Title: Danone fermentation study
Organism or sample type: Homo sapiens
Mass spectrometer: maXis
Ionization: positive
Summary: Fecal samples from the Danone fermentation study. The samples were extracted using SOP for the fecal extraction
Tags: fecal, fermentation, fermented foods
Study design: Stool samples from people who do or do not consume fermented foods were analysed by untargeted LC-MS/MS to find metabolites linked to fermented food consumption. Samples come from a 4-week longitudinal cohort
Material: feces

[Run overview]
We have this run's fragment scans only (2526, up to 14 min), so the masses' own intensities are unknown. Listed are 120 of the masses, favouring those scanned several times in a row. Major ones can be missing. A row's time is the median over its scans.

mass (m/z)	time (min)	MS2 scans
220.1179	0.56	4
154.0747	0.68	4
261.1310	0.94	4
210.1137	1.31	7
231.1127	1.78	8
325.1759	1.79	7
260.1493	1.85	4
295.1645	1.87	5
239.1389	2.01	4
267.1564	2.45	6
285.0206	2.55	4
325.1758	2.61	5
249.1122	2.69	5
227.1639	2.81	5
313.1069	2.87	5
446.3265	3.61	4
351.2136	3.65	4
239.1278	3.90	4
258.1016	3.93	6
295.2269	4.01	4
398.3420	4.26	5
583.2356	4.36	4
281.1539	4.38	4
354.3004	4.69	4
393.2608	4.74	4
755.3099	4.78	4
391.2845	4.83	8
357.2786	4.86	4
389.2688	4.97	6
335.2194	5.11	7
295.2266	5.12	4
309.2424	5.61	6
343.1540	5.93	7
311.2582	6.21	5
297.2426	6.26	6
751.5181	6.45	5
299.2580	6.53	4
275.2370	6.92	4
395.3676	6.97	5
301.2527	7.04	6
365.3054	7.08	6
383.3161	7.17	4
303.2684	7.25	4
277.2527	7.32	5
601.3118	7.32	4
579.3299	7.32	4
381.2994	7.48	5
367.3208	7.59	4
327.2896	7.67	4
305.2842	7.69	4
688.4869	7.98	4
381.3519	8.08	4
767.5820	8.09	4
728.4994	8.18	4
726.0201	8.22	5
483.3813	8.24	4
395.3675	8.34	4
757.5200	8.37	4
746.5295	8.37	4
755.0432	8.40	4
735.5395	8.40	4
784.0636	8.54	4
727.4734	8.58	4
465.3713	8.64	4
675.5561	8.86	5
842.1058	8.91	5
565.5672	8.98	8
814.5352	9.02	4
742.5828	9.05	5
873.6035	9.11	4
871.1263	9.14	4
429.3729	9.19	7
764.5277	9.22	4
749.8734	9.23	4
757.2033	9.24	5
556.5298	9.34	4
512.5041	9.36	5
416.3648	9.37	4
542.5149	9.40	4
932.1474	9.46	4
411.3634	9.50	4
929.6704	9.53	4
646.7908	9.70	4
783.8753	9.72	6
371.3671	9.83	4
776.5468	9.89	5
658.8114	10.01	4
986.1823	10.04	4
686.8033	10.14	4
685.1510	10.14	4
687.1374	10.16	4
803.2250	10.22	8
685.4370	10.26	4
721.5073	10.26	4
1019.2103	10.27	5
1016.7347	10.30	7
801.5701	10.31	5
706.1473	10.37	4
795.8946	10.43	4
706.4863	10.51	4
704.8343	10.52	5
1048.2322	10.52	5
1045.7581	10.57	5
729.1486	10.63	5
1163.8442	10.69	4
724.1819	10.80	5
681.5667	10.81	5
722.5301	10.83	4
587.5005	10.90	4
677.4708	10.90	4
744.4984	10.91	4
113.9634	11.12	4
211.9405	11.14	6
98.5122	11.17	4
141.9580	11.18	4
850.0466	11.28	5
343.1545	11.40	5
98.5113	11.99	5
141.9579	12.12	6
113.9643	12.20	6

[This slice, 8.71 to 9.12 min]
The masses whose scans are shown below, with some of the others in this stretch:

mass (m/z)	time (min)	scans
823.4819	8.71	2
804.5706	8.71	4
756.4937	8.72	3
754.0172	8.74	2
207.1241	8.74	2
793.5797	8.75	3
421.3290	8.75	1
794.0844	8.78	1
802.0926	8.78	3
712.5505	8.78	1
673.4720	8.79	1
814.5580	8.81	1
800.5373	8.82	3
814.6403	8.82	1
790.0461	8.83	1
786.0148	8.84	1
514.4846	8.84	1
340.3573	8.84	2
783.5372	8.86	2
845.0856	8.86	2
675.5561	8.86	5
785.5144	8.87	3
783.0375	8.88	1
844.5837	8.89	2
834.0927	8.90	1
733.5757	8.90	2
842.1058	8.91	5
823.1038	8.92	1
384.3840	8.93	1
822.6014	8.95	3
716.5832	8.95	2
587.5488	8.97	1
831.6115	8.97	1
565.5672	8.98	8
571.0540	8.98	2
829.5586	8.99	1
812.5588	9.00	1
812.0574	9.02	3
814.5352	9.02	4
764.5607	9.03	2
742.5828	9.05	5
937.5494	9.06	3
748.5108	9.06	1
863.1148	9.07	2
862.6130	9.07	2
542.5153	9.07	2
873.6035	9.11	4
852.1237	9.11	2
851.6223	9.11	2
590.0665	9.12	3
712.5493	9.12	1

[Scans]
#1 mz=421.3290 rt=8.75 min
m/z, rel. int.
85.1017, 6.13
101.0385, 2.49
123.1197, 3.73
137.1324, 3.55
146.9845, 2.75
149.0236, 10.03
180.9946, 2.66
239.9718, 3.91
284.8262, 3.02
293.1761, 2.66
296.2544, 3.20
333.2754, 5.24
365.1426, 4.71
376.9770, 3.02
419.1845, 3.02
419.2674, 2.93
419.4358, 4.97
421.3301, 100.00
Fragments with one fitting formula: 137.1324 C10H17+, 101.0385 C8H5+, 85.1017 C6H13+.

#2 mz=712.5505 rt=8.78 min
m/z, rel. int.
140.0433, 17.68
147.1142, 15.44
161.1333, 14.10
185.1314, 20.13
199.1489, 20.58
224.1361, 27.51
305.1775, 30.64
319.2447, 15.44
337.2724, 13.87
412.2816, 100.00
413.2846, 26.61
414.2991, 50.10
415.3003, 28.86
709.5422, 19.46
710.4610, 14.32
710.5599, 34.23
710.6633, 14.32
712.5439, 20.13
Tentative composition C44H74NO6+. A better scan would help confirm this.

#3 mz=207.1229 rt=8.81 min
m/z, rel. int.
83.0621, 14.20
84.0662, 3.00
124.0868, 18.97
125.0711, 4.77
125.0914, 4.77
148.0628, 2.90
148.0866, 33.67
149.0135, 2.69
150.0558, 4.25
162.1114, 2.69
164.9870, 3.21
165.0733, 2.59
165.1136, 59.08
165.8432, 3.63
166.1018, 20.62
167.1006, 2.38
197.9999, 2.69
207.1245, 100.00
The ion is C10H15N4O+. A better scan would help confirm this. (p = 0.91).
Fragment ions: 124.0868: C6H10N3+ (loss of C4H5NO); 125.0711: C6H9N2O+ (loss of C4H6N2); 148.0866: C8H10N3+ (loss of C2H5NO); 165.1136: C8H13N4+ (loss of C2H2O); 207.1245: C10H15N4O+ precursor

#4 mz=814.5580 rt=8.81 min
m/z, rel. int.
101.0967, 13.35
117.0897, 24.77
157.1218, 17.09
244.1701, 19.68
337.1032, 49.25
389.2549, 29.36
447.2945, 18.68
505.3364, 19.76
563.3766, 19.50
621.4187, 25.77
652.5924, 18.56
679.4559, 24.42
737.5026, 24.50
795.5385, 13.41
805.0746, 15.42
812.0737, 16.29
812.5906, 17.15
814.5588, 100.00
Tentatively the lipid PS 36:0 (C42H82NO10P, [M+Na]+). A better scan would help confirm this. (p = 0.54).
Fragment ions: 101.0967: C6H13O+; 157.1218: C9H17O2+; 244.1701: C16H22NO+; 679.4559: C35H68O10P+ (loss of C7H14NNa); 814.5588: C42H82NNaO10P+ precursor

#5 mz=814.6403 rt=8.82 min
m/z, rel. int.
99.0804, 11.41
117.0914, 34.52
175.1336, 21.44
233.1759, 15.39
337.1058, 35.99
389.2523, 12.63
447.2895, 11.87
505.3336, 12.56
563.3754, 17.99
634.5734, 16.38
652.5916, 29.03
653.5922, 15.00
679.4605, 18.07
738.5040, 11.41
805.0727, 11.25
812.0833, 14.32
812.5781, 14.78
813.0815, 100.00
Tentative composition C46H88NO10+.

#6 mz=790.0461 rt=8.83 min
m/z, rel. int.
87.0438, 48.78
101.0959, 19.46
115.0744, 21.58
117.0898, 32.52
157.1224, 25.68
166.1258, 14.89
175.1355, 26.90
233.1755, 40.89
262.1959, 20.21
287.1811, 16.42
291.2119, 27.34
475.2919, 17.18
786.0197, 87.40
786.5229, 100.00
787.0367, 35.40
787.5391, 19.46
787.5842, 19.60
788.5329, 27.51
Fragments with one fitting formula: 157.1224 C9H17O2+, 87.0438 C4H7O2+.

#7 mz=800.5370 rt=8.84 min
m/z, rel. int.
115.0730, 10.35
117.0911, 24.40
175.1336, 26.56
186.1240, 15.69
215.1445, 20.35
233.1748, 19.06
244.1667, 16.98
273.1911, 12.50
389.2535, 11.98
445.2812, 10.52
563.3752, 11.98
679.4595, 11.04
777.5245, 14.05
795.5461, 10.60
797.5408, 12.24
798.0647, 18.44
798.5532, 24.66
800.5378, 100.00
Fragments with one fitting formula: 117.0911 C6H13O2+.

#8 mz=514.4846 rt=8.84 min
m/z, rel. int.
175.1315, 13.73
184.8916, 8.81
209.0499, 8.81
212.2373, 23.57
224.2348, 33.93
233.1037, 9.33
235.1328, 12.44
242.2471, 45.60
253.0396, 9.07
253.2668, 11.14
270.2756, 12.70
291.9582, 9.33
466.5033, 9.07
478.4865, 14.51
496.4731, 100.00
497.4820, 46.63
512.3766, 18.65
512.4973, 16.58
Neutral losses: H2O to 496.4731. Tentative formulas, best first: C31H64NO4+, score 0.92. If right, neutral C31H63NO4, [M+H]+. If C31H64NO4+: assigned ions: 496.4731 C31H62NO3+, 242.2471 C15H32NO+, 212.2373 C14H30N+.

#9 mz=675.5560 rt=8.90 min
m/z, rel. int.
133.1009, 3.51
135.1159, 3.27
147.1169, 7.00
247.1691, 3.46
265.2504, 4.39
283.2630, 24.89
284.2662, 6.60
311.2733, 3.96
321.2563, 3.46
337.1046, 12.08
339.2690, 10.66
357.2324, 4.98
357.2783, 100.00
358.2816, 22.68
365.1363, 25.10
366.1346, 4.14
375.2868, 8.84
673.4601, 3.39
Tentative composition C42H75O6+. (p = 0.68).
Ranked candidates for C42H74O6 [M+H]+: CCCCCCC(O)CCCCCCCCCCC(=O)OC1CCC2(C)C(CCC3C2CC(O)C2(C)C(C(C)CCC(=O)O)CCC32)C1 (in silico) 7%; CCCCCCC(O)CCCCCCCCCCC(=O)OC1CCC2(C)C(C1)CC(O)C1C2CCC2(C)C(C(C)CCC(=O)O)CCC12 (in silico) 4%; not listed 89%
Fragment ions: 147.1169: C11H15+; 283.2630: C18H35O2+; 339.2690: C24H35O+; 357.2783: C24H37O2+; 375.2868: C24H39O3+

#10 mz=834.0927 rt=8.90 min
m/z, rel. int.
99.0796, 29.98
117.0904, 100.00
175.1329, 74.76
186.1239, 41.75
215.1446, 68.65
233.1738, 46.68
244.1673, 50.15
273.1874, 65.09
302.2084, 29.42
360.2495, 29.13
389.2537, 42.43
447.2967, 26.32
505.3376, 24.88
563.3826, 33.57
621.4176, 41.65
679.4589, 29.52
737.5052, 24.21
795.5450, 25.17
Unassigned.

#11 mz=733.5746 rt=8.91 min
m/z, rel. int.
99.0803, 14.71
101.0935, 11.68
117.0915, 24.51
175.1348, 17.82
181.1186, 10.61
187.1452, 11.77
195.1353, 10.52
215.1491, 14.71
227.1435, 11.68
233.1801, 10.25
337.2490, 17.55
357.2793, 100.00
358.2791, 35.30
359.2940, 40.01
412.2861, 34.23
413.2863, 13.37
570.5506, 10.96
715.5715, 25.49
The ion is C48H77O5+. A better scan would help confirm this.

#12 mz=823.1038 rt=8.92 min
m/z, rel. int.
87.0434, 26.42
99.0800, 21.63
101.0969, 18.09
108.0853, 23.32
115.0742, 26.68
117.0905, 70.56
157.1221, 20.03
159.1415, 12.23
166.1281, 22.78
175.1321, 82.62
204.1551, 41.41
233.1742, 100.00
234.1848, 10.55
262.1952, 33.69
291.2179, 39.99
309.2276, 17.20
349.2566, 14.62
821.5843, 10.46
Fragments with one fitting formula: 157.1221 C9H17O2+, 87.0434 C4H7O2+.

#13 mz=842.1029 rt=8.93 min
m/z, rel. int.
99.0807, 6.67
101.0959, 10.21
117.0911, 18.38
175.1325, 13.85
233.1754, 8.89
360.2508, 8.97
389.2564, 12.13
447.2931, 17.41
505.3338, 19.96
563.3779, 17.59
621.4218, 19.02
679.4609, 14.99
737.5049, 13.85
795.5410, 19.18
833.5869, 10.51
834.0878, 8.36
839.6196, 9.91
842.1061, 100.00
Fragments with one fitting formula: 117.0911 C6H13O2+, 101.0959 C6H13O+, 99.0807 C6H11O+.

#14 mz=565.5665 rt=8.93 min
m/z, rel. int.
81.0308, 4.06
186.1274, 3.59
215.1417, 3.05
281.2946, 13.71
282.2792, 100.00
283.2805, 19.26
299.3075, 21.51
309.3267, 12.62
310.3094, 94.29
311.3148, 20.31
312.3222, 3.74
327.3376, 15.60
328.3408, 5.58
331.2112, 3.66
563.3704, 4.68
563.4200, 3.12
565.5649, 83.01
Likely N-[2-(hexadecanoylamino)ethyl]octadecanamide, CCCCCCCCCCCCCCCCCC(=O)NCCNC(=O)CCCCCCCCCCCCCCC or a close isomer (C36H72N2O2, [M+H]+). (p = 0.72).
Fragment ions: 281.2946: C18H37N2+; 282.2792: C18H36NO+; 309.3267: C20H41N2+; 310.3094: C20H40NO+; 327.3376: C20H43N2O+; 565.5649: C36H73N2O2+ precursor

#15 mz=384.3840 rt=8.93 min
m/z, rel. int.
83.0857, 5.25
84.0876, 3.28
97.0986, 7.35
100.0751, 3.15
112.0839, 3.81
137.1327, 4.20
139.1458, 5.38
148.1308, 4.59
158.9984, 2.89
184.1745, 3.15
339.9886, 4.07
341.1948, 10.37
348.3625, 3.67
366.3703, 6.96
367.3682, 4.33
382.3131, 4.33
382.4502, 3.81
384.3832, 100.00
Tentative composition C24H50NO2+.

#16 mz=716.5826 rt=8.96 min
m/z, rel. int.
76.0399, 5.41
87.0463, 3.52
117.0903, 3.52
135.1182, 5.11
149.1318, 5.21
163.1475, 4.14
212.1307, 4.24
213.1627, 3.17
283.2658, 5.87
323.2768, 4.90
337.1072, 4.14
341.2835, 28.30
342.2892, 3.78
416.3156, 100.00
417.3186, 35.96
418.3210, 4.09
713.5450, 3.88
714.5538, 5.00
C44H78NO6+; most likely C44H77NO6 as [M+H]+. No structure assigned. (p = 0.87).
Ranked candidates for C44H77NO6 [M+H]+: CCCCCCC(O)CCCCCCCCCCC(=O)OC1CCC2(C)C(CCC3C2CCC2(C)C(C(C)CCC(=O)NCC(=O)O)CCC32)C1 (in silico) 17%; not listed 83%
Fragment ions: 76.0399: C2H6NO2+; 149.1318: C11H17+; 163.1475: C12H19+; 341.2835: C24H37O+; 416.3156: C26H42NO3+

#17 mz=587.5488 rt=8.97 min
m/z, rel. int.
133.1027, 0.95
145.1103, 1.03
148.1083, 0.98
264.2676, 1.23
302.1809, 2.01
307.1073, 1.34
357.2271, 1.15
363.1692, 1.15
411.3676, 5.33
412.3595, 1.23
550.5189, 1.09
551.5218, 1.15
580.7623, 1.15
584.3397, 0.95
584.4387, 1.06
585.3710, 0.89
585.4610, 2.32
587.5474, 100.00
Elutes with scan 14, and together they fit one molecule, C36H72N2O2, as [M+H]+ there and [M+Na]+ here. The ion is then C36H72N2NaO2+.

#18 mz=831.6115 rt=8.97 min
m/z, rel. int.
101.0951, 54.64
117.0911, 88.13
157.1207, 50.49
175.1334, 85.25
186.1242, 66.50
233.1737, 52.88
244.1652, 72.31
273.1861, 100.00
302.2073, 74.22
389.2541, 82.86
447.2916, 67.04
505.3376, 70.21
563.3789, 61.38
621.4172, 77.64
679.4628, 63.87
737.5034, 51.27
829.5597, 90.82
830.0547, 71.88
Fragments with one fitting formula: 117.0911 C6H13O2+.

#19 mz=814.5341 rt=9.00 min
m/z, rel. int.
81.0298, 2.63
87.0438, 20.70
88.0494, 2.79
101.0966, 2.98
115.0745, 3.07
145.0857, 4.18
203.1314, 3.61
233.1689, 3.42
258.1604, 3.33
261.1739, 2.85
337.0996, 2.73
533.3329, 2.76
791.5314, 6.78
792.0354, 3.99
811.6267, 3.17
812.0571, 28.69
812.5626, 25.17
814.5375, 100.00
Fragments with one fitting formula: 101.0966 C6H13O+, 87.0438 C4H7O2+.

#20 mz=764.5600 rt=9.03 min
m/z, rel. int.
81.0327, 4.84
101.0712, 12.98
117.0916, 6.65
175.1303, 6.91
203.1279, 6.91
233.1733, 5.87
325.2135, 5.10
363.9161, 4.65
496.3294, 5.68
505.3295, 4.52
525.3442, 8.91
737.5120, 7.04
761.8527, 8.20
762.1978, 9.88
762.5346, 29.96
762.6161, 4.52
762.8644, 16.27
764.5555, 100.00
Fragments with one fitting formula: 117.0916 C6H13O2+, 101.0712 C4H9N2O+.

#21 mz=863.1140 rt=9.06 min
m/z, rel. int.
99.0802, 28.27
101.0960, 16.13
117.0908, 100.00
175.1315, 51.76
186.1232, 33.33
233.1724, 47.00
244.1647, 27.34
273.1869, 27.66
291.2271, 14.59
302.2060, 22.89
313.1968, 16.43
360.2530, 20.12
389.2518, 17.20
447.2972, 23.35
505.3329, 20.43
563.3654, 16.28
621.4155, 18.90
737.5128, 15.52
Fragments with one fitting formula: 117.0908 C6H13O2+, 101.0960 C6H13O+.

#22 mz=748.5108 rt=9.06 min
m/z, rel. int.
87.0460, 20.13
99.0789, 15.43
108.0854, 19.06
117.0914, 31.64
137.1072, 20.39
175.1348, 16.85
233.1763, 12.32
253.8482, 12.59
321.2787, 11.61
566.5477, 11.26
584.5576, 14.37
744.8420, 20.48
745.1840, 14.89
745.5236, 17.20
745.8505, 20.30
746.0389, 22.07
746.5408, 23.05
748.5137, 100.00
Fragments with one fitting formula: 137.1072 C8H13N2+, 117.0914 C6H13O2+.

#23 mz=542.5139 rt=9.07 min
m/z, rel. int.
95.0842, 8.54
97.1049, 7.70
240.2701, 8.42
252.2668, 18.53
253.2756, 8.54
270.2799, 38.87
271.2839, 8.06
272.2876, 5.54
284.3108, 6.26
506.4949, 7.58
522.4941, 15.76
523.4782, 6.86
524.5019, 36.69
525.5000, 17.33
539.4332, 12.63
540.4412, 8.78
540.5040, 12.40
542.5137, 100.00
The ion is C33H68NO4+. A better scan would help confirm this.

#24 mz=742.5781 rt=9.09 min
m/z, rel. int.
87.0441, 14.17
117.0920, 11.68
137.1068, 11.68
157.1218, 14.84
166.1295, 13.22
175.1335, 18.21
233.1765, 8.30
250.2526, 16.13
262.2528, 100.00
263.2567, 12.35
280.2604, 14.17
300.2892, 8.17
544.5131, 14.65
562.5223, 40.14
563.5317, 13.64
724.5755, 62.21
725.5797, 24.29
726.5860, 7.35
Tentative composition C42H80NO9+. A better scan would help confirm this.

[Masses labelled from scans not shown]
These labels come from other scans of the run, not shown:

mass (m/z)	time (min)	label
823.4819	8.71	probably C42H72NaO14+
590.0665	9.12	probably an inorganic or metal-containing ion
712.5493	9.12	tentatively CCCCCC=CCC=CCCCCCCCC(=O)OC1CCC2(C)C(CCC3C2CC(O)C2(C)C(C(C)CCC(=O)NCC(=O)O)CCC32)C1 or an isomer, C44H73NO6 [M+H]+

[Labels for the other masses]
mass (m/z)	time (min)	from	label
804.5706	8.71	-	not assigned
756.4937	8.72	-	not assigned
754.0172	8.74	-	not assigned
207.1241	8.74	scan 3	probably C10H15N4O+
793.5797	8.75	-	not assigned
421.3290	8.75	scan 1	not assigned
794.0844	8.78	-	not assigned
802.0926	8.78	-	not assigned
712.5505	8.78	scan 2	tentatively C44H74NO6+
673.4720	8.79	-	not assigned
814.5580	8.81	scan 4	tentatively PS 36:0, C42H82NO10P [M+Na]+
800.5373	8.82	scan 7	not assigned
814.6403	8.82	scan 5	tentatively C46H88NO10+
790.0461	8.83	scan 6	not assigned
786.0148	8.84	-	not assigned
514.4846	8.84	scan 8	not assigned
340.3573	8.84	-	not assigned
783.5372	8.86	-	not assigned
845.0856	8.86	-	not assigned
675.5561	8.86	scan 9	tentatively C42H75O6+
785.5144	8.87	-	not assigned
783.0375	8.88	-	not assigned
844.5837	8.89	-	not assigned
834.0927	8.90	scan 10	not assigned
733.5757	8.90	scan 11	probably C48H77O5+
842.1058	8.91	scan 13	not assigned
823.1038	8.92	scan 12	not assigned
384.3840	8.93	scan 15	tentatively C24H50NO2+
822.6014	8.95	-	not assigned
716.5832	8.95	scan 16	probably C44H77NO6 [M+H]+
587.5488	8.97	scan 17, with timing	probably [M+Na]+ of the molecule that gives 565.5672 (likely N-[2-(hexadecanoylamino)ethyl]octadecanamide or an isomer), usually a lab contaminant
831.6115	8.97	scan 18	not assigned
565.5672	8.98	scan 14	likely N-[2-(hexadecanoylamino)ethyl]octadecanamide or an isomer, C36H72N2O2 [M+H]+, usually a lab contaminant
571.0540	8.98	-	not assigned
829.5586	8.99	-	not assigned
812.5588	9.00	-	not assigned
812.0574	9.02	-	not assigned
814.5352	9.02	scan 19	not assigned
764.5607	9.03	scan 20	not assigned
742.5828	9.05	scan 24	tentatively C42H80NO9+
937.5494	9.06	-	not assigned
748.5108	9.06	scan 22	not assigned
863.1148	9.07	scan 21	not assigned
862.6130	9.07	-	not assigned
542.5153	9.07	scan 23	probably C33H68NO4+
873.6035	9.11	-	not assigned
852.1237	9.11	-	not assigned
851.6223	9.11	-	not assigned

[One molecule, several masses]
- At 8.98 min, 2 masses probably come from one molecule, likely N-[2-(hexadecanoylamino)ethyl]octadecanamide or an isomer (C36H72N2O2), usually a lab contaminant: 565.5672 [M+H]+ and 587.5488 [M+Na]+.